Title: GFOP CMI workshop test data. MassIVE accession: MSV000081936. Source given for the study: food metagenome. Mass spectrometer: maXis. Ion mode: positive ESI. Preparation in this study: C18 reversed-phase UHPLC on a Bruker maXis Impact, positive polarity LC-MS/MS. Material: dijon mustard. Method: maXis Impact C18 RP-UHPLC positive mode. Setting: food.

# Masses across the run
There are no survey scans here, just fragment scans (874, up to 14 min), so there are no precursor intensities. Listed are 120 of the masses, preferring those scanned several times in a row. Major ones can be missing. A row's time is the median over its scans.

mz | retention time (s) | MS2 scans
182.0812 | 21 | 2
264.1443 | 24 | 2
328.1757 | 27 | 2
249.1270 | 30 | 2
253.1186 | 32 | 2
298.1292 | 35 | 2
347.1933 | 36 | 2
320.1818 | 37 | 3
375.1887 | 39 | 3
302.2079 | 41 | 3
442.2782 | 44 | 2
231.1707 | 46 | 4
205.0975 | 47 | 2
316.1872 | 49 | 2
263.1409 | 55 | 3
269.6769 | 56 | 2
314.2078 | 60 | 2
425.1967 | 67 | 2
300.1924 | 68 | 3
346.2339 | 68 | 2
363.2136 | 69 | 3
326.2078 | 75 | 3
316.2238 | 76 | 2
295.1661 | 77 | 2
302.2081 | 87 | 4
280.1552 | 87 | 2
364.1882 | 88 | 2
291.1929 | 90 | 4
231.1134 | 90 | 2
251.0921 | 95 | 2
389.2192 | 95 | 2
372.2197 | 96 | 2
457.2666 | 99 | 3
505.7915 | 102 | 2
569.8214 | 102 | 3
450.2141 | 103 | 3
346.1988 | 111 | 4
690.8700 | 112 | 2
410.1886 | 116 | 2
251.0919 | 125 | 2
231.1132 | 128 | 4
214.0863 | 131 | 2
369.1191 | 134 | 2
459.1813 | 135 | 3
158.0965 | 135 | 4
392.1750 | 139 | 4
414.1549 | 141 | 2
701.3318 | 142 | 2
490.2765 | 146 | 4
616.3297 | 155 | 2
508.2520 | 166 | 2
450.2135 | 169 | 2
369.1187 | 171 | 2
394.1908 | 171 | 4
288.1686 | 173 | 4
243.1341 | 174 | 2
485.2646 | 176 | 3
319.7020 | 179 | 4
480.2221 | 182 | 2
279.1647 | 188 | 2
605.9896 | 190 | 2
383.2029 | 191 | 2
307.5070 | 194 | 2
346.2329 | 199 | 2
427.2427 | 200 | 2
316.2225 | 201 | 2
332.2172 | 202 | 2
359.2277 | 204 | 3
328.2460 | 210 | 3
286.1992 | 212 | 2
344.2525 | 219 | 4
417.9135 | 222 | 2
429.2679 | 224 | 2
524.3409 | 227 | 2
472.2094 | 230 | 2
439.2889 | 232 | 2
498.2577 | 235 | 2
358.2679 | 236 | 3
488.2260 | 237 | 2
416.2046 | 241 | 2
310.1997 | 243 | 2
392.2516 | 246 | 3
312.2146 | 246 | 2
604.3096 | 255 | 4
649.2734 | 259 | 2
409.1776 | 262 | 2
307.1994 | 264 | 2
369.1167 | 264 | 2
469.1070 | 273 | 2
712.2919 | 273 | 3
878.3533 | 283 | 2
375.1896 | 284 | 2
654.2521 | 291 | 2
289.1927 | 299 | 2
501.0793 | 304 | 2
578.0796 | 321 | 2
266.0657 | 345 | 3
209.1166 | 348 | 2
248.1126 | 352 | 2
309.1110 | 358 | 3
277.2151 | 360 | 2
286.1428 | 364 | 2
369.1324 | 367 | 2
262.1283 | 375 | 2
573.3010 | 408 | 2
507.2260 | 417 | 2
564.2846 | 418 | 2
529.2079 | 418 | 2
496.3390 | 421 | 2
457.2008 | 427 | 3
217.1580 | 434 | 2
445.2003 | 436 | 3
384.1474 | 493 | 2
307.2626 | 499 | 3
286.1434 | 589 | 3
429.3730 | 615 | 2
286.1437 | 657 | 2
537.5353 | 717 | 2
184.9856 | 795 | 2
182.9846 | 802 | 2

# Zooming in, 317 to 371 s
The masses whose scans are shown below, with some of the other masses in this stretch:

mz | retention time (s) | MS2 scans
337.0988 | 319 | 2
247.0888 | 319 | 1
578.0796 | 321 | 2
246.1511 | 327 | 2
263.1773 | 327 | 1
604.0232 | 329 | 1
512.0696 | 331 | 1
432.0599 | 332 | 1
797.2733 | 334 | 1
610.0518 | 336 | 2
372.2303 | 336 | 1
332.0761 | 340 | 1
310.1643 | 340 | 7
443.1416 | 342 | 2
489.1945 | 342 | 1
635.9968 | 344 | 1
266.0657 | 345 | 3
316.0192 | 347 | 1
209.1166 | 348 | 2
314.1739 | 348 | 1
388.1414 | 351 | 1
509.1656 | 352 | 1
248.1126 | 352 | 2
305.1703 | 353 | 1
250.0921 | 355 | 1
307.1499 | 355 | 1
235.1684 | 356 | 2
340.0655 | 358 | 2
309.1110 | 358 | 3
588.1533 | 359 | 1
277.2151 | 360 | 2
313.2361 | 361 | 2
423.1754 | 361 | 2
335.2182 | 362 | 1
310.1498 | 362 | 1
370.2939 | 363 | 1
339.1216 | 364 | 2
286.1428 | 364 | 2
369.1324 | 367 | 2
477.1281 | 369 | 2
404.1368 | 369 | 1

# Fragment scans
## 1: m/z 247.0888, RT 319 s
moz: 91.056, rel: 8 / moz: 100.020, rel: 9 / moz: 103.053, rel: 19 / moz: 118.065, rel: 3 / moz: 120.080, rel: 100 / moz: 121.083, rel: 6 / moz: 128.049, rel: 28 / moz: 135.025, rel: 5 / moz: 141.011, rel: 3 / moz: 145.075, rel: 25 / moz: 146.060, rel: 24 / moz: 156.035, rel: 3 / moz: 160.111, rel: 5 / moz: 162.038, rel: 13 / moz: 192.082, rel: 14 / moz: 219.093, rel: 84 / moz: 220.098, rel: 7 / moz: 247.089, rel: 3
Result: Best ion formula, uncertain: C16H11N2O+. May be an in-source fragment.

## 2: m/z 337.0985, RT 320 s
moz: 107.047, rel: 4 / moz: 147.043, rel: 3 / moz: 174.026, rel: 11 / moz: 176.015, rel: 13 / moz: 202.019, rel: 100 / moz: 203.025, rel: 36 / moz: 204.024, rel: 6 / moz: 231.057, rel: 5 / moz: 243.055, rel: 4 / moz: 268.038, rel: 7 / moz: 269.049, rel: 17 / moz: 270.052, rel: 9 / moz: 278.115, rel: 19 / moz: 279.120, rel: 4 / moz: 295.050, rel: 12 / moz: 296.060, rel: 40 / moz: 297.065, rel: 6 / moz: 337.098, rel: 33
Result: Precursor loses C3H6 to 295.050. Ranked ion formulas (unconfirmed): C19H17N2O2S+, score 0.24.

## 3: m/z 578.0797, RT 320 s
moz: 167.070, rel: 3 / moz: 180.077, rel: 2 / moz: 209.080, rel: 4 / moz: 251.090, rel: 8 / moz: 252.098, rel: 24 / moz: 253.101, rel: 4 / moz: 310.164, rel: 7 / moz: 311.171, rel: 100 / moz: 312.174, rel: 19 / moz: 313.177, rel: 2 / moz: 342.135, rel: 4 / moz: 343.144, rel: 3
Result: Ranked ion formulas (unconfirmed): C16H26N3O16P2+, score 0.18.

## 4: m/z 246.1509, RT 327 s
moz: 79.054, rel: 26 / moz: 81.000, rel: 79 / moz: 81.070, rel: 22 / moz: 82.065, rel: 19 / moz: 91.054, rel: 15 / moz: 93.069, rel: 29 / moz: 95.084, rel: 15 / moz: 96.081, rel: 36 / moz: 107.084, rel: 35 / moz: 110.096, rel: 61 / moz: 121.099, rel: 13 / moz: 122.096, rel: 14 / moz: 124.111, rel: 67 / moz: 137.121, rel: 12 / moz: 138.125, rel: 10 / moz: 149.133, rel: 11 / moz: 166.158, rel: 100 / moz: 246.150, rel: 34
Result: C12H24NO2S+; most likely C12H23NO2S as [M+H]+. No structure assigned. Class: Sulfonyls.
Possible structures for C12H23NO2S [M+H]+ (probability):
  CS(=O)(=O)CCCCCCCCCCC#N (in silico): 0.19
  not listed: 0.81
Peaks:
  79.054 = C6H7+
  81.000 = CH5O2S+
  81.070 = C6H9+
  82.065 = C5H8N+
  91.054 = C7H7+
  93.069 = C7H9+
  95.084 = C7H11+
  96.081 = C6H10N+
  107.084 = C8H11+
  110.096 = C7H12N+
  121.099 = C9H13+
  122.096 = C8H12N+
  124.111 = C8H14N+
  149.133 = C11H17+
  166.158 = C11H20N+ (CH4O2S lost)
  246.150 = C12H24NO2S+ (precursor)

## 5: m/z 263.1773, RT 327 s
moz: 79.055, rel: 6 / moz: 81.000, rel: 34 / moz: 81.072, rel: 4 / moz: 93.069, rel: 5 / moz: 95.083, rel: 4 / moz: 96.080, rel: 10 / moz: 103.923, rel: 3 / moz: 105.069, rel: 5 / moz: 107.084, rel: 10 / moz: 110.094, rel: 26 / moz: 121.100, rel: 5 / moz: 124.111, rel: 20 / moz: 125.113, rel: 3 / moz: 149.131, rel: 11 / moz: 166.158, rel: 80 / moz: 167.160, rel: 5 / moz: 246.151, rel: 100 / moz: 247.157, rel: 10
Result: Comes out with scan 4, and together they fit one molecule, C12H23NO2S, as [M+H]+ there and [M+NH4]+ here. That would make the ion C12H27N2O2S+.
Possible structures for C12H23NO2S [M+NH4]+ (probability):
  CS(=O)(=O)CCCCCCCCCCC#N (in silico): 0.13
  not listed: 0.87
Peaks:
  79.055 = C6H7+
  81.000 = CH5O2S+
  93.069 = C7H9+
  96.080 = C6H10N+
  105.069 = C8H9+
  107.084 = C8H11+
  121.100 = C9H13+
  124.111 = C8H14N+
  149.131 = C11H17+
  166.158 = C11H20N+
  246.151 = C12H24NO2S+ (NH3 lost)

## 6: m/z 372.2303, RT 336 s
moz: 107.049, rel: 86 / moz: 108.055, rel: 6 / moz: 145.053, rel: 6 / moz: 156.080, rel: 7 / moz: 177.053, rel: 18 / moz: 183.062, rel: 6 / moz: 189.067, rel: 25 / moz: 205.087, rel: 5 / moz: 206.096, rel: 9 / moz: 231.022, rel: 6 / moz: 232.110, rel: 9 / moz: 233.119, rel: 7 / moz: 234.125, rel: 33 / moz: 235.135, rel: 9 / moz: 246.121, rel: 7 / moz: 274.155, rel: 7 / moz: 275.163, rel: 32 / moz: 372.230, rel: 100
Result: Ranked ion formulas (unconfirmed): C18H34N3O3S+, score 0.08.

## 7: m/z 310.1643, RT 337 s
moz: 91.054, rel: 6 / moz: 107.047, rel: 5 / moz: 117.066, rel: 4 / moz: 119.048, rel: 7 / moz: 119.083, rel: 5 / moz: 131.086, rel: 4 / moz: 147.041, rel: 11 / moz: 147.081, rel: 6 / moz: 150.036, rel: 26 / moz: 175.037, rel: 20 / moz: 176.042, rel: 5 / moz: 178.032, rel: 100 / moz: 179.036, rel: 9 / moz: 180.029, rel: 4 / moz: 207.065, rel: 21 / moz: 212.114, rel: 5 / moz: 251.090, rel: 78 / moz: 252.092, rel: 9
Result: Best ion formula, uncertain: C16H24NO5+. The call may need more than this one scan. Much of the strong signal is not assigned to this ion.

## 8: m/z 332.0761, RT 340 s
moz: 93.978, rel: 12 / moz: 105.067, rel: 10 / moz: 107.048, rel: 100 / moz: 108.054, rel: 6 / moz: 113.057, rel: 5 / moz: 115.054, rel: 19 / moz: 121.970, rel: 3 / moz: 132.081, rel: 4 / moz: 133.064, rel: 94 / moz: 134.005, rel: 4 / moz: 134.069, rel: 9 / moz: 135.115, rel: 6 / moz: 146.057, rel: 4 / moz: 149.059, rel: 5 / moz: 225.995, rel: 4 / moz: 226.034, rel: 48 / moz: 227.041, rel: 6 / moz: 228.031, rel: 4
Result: Ranked ion formulas (unconfirmed): C11H19NNaO7S+, score 0.21.

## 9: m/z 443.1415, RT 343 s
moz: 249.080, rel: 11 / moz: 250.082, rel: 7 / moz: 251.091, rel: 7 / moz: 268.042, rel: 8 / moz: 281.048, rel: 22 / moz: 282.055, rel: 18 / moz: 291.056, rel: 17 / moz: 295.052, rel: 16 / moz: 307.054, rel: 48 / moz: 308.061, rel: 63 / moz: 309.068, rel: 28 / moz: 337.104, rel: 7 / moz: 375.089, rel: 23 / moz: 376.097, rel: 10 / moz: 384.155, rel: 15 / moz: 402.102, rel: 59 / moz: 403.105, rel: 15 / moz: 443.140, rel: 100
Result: Ranked ion formulas (unconfirmed): C21H28KN2O4S+, score 0.76; C17H23N4O10+, score 0.10. The first would be C21H28N2O4S as [M+K]+. Under C21H28KN2O4S+: peaks explained: 384.155 C20H27KNO4+, 376.097 C17H23KNO4S+, 281.048 C14H14KN2S+, 268.042 C10H15KNO3S+, 251.091 C17H15S+, 250.082 C11H17KNO3+.

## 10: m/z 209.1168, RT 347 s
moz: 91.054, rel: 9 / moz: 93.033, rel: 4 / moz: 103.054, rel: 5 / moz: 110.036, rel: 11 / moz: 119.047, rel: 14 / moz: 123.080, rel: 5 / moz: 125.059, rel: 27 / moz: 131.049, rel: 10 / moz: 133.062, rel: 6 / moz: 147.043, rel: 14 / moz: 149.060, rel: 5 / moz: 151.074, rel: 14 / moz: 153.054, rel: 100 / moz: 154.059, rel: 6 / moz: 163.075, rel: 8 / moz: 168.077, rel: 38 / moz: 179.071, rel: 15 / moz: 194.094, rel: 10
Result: The ion is C12H17O3+. Class: Phenol ethers.
Peaks:
  91.054 = C7H7+
  93.033 = C6H5O+
  103.054 = C8H7+
  123.080 = C8H11O+ (C4H6O2 lost)
  125.059 = C7H9O2+ (C5H8O lost)
  131.049 = C9H7O+
  147.043 = C9H7O2+
  149.060 = C9H9O2+ (C3H8O lost)
  151.074 = C9H11O2+ (C3H6O lost)
  153.054 = C8H9O3+ (C4H8 lost)
  163.075 = C10H11O2+ (C2H6O lost)
  179.071 = C10H11O3+ (C2H6 lost)

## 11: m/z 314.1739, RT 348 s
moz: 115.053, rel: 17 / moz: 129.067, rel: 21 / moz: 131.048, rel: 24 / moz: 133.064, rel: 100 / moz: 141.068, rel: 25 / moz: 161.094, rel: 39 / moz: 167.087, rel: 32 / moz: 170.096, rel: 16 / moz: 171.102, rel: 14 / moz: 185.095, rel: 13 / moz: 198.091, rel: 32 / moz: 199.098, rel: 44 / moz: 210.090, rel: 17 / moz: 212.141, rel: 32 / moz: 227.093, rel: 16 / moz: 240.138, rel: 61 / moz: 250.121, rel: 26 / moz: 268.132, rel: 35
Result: Best ion formula, uncertain: C19H24NO3+.
Peaks:
  115.053 = C9H7+
  131.048 = C9H7O+
  133.064 = C9H9O+
  141.068 = C11H9+
  161.094 = C11H13O+
  167.087 = C13H11+
  170.096 = C12H12N+
  171.102 = C9H15O3+
  185.095 = C13H13O+
  198.091 = C13H12NO+
  210.090 = C14H12NO+
  240.138 = C16H18NO+ (C3H6O2 lost)
  250.121 = C17H16NO+
  268.132 = C17H18NO2+ (C2H6O lost)

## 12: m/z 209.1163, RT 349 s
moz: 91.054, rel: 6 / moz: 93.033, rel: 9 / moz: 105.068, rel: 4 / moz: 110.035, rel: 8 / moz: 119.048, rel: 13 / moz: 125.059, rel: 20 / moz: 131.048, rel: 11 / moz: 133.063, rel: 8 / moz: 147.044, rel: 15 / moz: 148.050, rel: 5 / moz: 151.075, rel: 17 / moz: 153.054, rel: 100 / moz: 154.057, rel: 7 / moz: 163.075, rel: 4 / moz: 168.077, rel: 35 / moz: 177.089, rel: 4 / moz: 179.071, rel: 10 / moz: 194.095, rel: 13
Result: The ion is C12H17O3+. Class: Phenol ethers.
Peaks:
  91.054 = C7H7+
  93.033 = C6H5O+
  119.048 = C8H7O+ (C4H10O2 lost)
  125.059 = C7H9O2+ (C5H8O lost)
  131.048 = C9H7O+
  133.063 = C9H9O+ (C3H8O2 lost)
  147.044 = C9H7O2+
  151.075 = C9H11O2+ (C3H6O lost)
  153.054 = C8H9O3+ (C4H8 lost)
  163.075 = C10H11O2+ (C2H6O lost)
  177.089 = C11H13O2+ (CH4O lost)
  179.071 = C10H11O3+ (C2H6 lost)

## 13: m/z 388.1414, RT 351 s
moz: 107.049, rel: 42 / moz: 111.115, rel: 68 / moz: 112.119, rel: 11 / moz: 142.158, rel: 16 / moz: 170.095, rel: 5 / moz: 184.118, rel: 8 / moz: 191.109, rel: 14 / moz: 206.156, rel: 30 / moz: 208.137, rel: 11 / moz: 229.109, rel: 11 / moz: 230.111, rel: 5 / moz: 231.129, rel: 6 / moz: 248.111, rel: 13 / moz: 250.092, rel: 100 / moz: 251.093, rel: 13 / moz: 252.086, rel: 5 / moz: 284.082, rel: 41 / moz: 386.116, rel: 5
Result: Low-mass fragments fit 142.158 C9H20N+, 111.115 C8H15+. Ranked ion formulas (unconfirmed): C17H26NO7S+, score 0.21.

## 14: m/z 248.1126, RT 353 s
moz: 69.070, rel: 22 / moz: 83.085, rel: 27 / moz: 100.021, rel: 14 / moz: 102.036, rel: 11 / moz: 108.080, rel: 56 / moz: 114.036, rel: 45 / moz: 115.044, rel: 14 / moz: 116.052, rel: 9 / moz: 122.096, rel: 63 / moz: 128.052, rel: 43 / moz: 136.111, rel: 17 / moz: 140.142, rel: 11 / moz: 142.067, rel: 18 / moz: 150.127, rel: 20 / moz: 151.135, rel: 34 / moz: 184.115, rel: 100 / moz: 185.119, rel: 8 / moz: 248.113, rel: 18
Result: The ion is C11H22NOS2+. Class: Sulfoxides.
Peaks:
  69.070 = C5H9+
  83.085 = C6H11+
  100.021 = C4H6NS+
  102.036 = C4H8NS+
  108.080 = C7H10N+
  114.036 = C5H8NS+
  116.052 = C5H10NS+
  122.096 = C8H12N+
  128.052 = C6H10NS+
  136.111 = C9H14N+
  140.142 = C9H18N+
  142.067 = C7H12NS+
  150.127 = C10H16N+
  184.115 = C10H18NS+ (CH4OS lost)
  248.113 = C11H22NOS2+ (precursor)

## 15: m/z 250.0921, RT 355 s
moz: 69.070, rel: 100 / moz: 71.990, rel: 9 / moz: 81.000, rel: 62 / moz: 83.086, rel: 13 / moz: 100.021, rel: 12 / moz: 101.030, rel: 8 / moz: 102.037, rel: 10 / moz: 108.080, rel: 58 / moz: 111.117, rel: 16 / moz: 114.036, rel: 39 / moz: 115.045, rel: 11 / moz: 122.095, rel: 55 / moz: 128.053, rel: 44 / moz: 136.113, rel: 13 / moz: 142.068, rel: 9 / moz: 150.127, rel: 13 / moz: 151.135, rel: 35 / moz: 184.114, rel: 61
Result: Ranked ion formulas (unconfirmed): C10H20NO2S2+, score 0.68. The first would be C10H19NO2S2 as [M+H]+. Under C10H20NO2S2+: assigned product ions: 184.114 C10H18NS+, 150.127 C10H16N+, 142.068 C7H12NS+, 136.113 C9H14N+, 128.053 C6H10NS+, 122.095 C8H12N+, 114.036 C5H8NS+, 111.117 C8H15+, 108.080 C7H10N+, 102.037 C4H8NS+, 100.021 C4H6NS+, 83.086 C6H11+, 81.000 CH5O2S+, 71.990 C2H2NS+, 69.070 C5H9+.

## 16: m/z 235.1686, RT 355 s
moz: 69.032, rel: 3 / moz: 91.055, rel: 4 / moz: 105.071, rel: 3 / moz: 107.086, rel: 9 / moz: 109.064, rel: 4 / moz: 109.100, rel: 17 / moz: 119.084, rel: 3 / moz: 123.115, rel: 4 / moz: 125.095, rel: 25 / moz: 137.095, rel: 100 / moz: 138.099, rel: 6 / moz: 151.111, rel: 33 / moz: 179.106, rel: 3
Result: C15H23O2+; most likely C15H22O2 as [M+H]+. No structure assigned.
Possible structures for C15H22O2 [M+H]+ (probability):
  CC(C)=CC(=O)CC(C)C1CCC(C)=CC1=O: 0.29
  not listed: 0.71
Peaks:
  107.086 = C8H11+
  109.064 = C7H9O+
  109.100 = C8H13+
  125.095 = C8H13O+
  137.095 = C9H13O+ (C6H10O lost)
  151.111 = C10H15O+ (C5H8O lost)

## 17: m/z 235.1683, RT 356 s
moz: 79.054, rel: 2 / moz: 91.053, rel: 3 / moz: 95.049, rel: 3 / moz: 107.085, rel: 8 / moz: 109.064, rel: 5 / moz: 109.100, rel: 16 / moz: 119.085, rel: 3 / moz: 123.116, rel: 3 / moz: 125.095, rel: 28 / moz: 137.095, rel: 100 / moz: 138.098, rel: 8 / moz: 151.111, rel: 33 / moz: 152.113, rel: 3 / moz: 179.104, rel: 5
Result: C15H23O2+; most likely C15H22O2 as [M+H]+. No structure assigned.
Possible structures for C15H22O2 [M+H]+ (probability):
  CC(C)=CC(=O)CC(C)C1CCC(C)=CC1=O: 0.29
  not listed: 0.71
Peaks:
  107.085 = C8H11+
  109.064 = C7H9O+
  109.100 = C8H13+
  125.095 = C8H13O+
  137.095 = C9H13O+ (C6H10O lost)
  151.111 = C10H15O+ (C5H8O lost)

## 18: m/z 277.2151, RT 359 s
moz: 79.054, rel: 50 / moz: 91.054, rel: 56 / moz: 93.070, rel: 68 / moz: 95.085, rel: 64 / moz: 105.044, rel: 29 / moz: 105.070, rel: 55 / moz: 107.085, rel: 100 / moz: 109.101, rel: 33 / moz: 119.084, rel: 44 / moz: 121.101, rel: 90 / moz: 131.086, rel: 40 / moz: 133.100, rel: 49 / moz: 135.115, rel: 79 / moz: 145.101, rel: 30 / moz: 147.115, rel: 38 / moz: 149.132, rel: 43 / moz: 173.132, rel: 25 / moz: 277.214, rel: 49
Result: The ion is C18H29O2+. Class: Fatty Acyls.
Peaks:
  79.054 = C6H7+
  91.054 = C7H7+
  93.070 = C7H9+
  95.085 = C7H11+
  105.070 = C8H9+
  107.085 = C8H11+
  109.101 = C8H13+
  119.084 = C9H11+
  121.101 = C9H13+
  131.086 = C10H11+
  133.100 = C10H13+
  135.115 = C10H15+
  145.101 = C11H13+
  147.115 = C11H15+
  149.132 = C11H17+
  173.132 = C13H17+
  277.214 = C18H29O2+ (precursor)

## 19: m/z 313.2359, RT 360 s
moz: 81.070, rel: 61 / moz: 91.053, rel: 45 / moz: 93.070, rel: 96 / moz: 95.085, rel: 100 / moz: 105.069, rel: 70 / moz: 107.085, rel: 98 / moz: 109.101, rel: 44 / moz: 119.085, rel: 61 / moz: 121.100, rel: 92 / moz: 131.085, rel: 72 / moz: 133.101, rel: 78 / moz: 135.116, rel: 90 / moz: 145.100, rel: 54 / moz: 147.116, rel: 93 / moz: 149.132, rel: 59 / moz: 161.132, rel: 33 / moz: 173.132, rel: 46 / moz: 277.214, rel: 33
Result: The ion is C18H33O4+.
Peaks:
  81.070 = C6H9+
  91.053 = C7H7+
  93.070 = C7H9+
  95.085 = C7H11+
  105.069 = C8H9+
  107.085 = C8H11+
  109.101 = C8H13+
  119.085 = C9H11+
  121.100 = C9H13+
  131.085 = C10H11+
  133.101 = C10H13+
  135.116 = C10H15+
  145.100 = C11H13+
  147.116 = C11H15+
  149.132 = C11H17+
  161.132 = C12H17+
  277.214 = C18H29O2+ (2 H2O lost)

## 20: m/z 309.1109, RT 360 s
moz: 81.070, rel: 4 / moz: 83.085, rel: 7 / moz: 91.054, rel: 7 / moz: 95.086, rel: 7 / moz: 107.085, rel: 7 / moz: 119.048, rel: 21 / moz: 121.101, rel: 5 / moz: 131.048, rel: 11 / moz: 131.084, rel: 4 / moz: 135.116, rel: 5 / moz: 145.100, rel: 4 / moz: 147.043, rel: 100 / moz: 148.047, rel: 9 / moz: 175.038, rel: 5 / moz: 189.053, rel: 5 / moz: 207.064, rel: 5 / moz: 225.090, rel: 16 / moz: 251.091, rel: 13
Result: [M+H]+ of C19H16O4. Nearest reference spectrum Bisdemethoxycurcumin, O=C(C=Cc1ccc(O)cc1)CC(=O)C=Cc1ccc(O)cc1; the fit is partial, so an isomer is as likely. The isomer 5-hydroxy-1,7-bis(4-hydroxyphenyl)hepta-1,4,6-trien-3-one (O=C(C=Cc1ccc(O)cc1)C=C(O)C=Cc1ccc(O)cc1) fits about as well.
Peaks:
  91.054 = C7H7+
  119.048 = C8H7O+
  131.048 = C9H7O+
  147.043 = C9H7O2+
  189.053 = C11H9O3+
  225.090 = C15H13O2+ (C4H4O2 lost)

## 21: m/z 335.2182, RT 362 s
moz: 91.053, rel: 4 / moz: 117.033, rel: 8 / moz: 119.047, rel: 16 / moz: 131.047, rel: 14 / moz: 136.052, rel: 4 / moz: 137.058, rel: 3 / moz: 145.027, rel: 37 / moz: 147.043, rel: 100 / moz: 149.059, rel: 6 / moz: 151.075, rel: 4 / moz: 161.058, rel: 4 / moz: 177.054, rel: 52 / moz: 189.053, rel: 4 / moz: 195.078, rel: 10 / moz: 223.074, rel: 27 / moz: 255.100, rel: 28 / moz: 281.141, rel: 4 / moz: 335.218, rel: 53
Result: The ion is C18H32NaO4+. This ion alone may not settle the call.

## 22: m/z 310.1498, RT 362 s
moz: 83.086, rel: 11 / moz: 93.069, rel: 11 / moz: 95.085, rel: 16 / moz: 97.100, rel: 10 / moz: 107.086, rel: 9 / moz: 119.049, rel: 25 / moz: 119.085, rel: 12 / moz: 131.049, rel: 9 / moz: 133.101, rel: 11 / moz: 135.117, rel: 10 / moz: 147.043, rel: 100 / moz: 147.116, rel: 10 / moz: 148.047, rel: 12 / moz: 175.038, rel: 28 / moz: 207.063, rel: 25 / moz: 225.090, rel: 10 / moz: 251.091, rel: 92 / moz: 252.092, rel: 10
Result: Low-mass fragments fit 107.086 C8H11+, 97.100 C7H13+, 83.086 C6H11+.

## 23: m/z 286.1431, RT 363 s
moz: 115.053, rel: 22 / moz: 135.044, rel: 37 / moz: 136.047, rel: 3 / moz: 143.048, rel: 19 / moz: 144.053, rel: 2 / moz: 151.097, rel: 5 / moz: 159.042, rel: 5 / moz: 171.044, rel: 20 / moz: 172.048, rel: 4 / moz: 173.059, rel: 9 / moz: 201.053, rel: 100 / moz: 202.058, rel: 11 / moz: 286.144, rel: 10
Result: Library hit: Piperine; C17H19NO3; [M+H]+; C1CCN(C(=O)C=CC=Cc2ccc3c(c2)OCO3)CC1. (Alkaloids and derivatives).
Peaks:
  115.053 = C9H7+
  135.044 = C8H7O2+
  143.048 = C10H7O+
  159.042 = C10H7O2+
  171.044 = C11H7O2+
  173.059 = C11H9O2+ (*C=CC=Cc1ccc2c(c1)OCO2)
  201.053 = C12H9O3+ (*C(=O)C=CC=Cc1ccc2c(c1)OCO2)
  286.144 = C17H20NO3+ (precursor)

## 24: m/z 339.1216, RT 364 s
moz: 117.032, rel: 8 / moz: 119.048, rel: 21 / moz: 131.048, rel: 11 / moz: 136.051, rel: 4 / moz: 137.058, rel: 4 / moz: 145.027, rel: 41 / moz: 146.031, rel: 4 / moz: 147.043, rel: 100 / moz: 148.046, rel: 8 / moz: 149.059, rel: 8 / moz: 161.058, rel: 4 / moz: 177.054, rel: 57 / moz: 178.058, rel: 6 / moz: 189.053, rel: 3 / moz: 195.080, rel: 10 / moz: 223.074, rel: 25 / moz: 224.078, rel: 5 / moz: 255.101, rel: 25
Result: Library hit: Demethoxycurcumin; C20H18O5; [M+H]+; COc1cc(C=CC(=O)CC(=O)C=Cc2ccc(O)cc2)ccc1O.
Peaks:
  117.032 = C8H5O+
  119.048 = C8H7O+ (*C=Cc1ccc(O)cc1)
  131.048 = C9H7O+
  137.058 = C8H9O2+
  145.027 = C9H5O2+
  147.043 = C9H7O2+ coumaroyl acylium
  149.059 = C9H9O2+
  161.058 = C10H9O2+ (*CC(=O)C=Cc1ccc(O)cc1)
  177.054 = C10H9O3+ feruloyl acylium
  189.053 = C11H9O3+
  195.080 = C14H11O+
  223.074 = C15H11O2+
  255.101 = C16H15O3+ (C4H4O2 lost)

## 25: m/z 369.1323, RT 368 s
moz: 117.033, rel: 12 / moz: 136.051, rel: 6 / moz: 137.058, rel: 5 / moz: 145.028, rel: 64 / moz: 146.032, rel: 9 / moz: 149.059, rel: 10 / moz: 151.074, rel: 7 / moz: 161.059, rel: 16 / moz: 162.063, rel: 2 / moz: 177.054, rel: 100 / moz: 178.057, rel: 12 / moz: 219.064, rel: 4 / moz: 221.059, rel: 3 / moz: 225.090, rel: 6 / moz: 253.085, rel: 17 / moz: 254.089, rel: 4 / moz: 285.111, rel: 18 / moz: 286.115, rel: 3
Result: [M+H]+ of curcumin (C21H20O6); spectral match. COc1cc(C=CC(=O)CC(=O)C=Cc2ccc(O)c(OC)c2)ccc1O Could also be COc1cc(C=CC(=O)C=C(O)C=Cc2ccc(O)c(OC)c2)ccc1O.
Peaks:
  117.033 = C8H5O+
  137.058 = C8H9O2+
  145.028 = C9H5O2+
  149.059 = C9H9O2+
  151.074 = C9H11O2+
  161.059 = C10H9O2+
  177.054 = C10H9O3+
  219.064 = C12H11O4+
  221.059 = C15H9O2+
  225.090 = C15H13O2+
  253.085 = C16H13O3+
  285.111 = C17H17O4+ (C4H4O2 lost)

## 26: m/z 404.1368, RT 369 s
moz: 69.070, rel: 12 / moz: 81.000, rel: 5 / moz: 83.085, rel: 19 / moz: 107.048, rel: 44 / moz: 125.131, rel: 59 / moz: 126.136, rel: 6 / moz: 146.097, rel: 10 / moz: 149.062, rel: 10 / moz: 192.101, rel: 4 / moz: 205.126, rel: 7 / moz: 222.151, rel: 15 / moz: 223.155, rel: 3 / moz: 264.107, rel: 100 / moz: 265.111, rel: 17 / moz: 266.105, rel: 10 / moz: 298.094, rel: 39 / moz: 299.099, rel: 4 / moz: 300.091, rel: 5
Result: Low-mass fragments fit 125.131 C9H17+, 83.085 C6H11+, 69.070 C5H9+. Ranked ion formulas (unconfirmed): C17H26NO8S+, score 0.26.

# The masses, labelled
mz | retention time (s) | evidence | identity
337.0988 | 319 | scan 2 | no label
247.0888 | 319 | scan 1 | tentatively C16H11N2O+
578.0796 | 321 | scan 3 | no label
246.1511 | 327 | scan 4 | probably C12H23NO2S [M+H]+
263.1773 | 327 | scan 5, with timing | probably [M+NH4]+ of the molecule that gives 246.1511 (C12H23NO2S)
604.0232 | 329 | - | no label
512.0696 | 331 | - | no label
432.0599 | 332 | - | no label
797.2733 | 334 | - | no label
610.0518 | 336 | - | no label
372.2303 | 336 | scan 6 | no label
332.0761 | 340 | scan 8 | no label
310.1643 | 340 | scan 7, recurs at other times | tentatively C16H24NO5+ (the spectrum may be mixed) (perhaps background, or a peak's tail)
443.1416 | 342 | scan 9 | no label
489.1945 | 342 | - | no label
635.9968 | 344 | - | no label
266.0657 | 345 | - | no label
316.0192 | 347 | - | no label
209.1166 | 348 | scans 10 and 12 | C12H17O3+
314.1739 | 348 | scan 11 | tentatively C19H24NO3+
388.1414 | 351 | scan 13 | no label
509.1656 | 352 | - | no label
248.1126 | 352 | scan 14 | C11H22NOS2+
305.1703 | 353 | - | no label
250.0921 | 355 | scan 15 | no label
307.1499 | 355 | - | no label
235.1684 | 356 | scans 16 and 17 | probably C15H22O2 [M+H]+
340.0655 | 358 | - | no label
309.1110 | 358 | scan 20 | tentatively Bisdemethoxycurcumin or an isomer, C19H16O4 [M+H]+
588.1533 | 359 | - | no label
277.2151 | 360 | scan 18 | C18H29O2+
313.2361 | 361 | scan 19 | C18H33O4+
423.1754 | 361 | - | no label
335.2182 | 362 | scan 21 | probably C18H32NaO4+
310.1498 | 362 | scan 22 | no label
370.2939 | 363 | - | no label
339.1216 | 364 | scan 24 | putatively Demethoxycurcumin, C20H18O5 [M+H]+
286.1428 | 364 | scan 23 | putatively Piperine, C17H19NO3 [M+H]+
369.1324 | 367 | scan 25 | putatively curcumin or an isomer, C21H20O6 [M+H]+
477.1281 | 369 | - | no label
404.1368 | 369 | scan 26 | no label

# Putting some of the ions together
- At 327 s, 2 masses probably come from one molecule, C12H23NO2S: 246.1511 [M+H]+ and 263.1773 [M+NH4]+.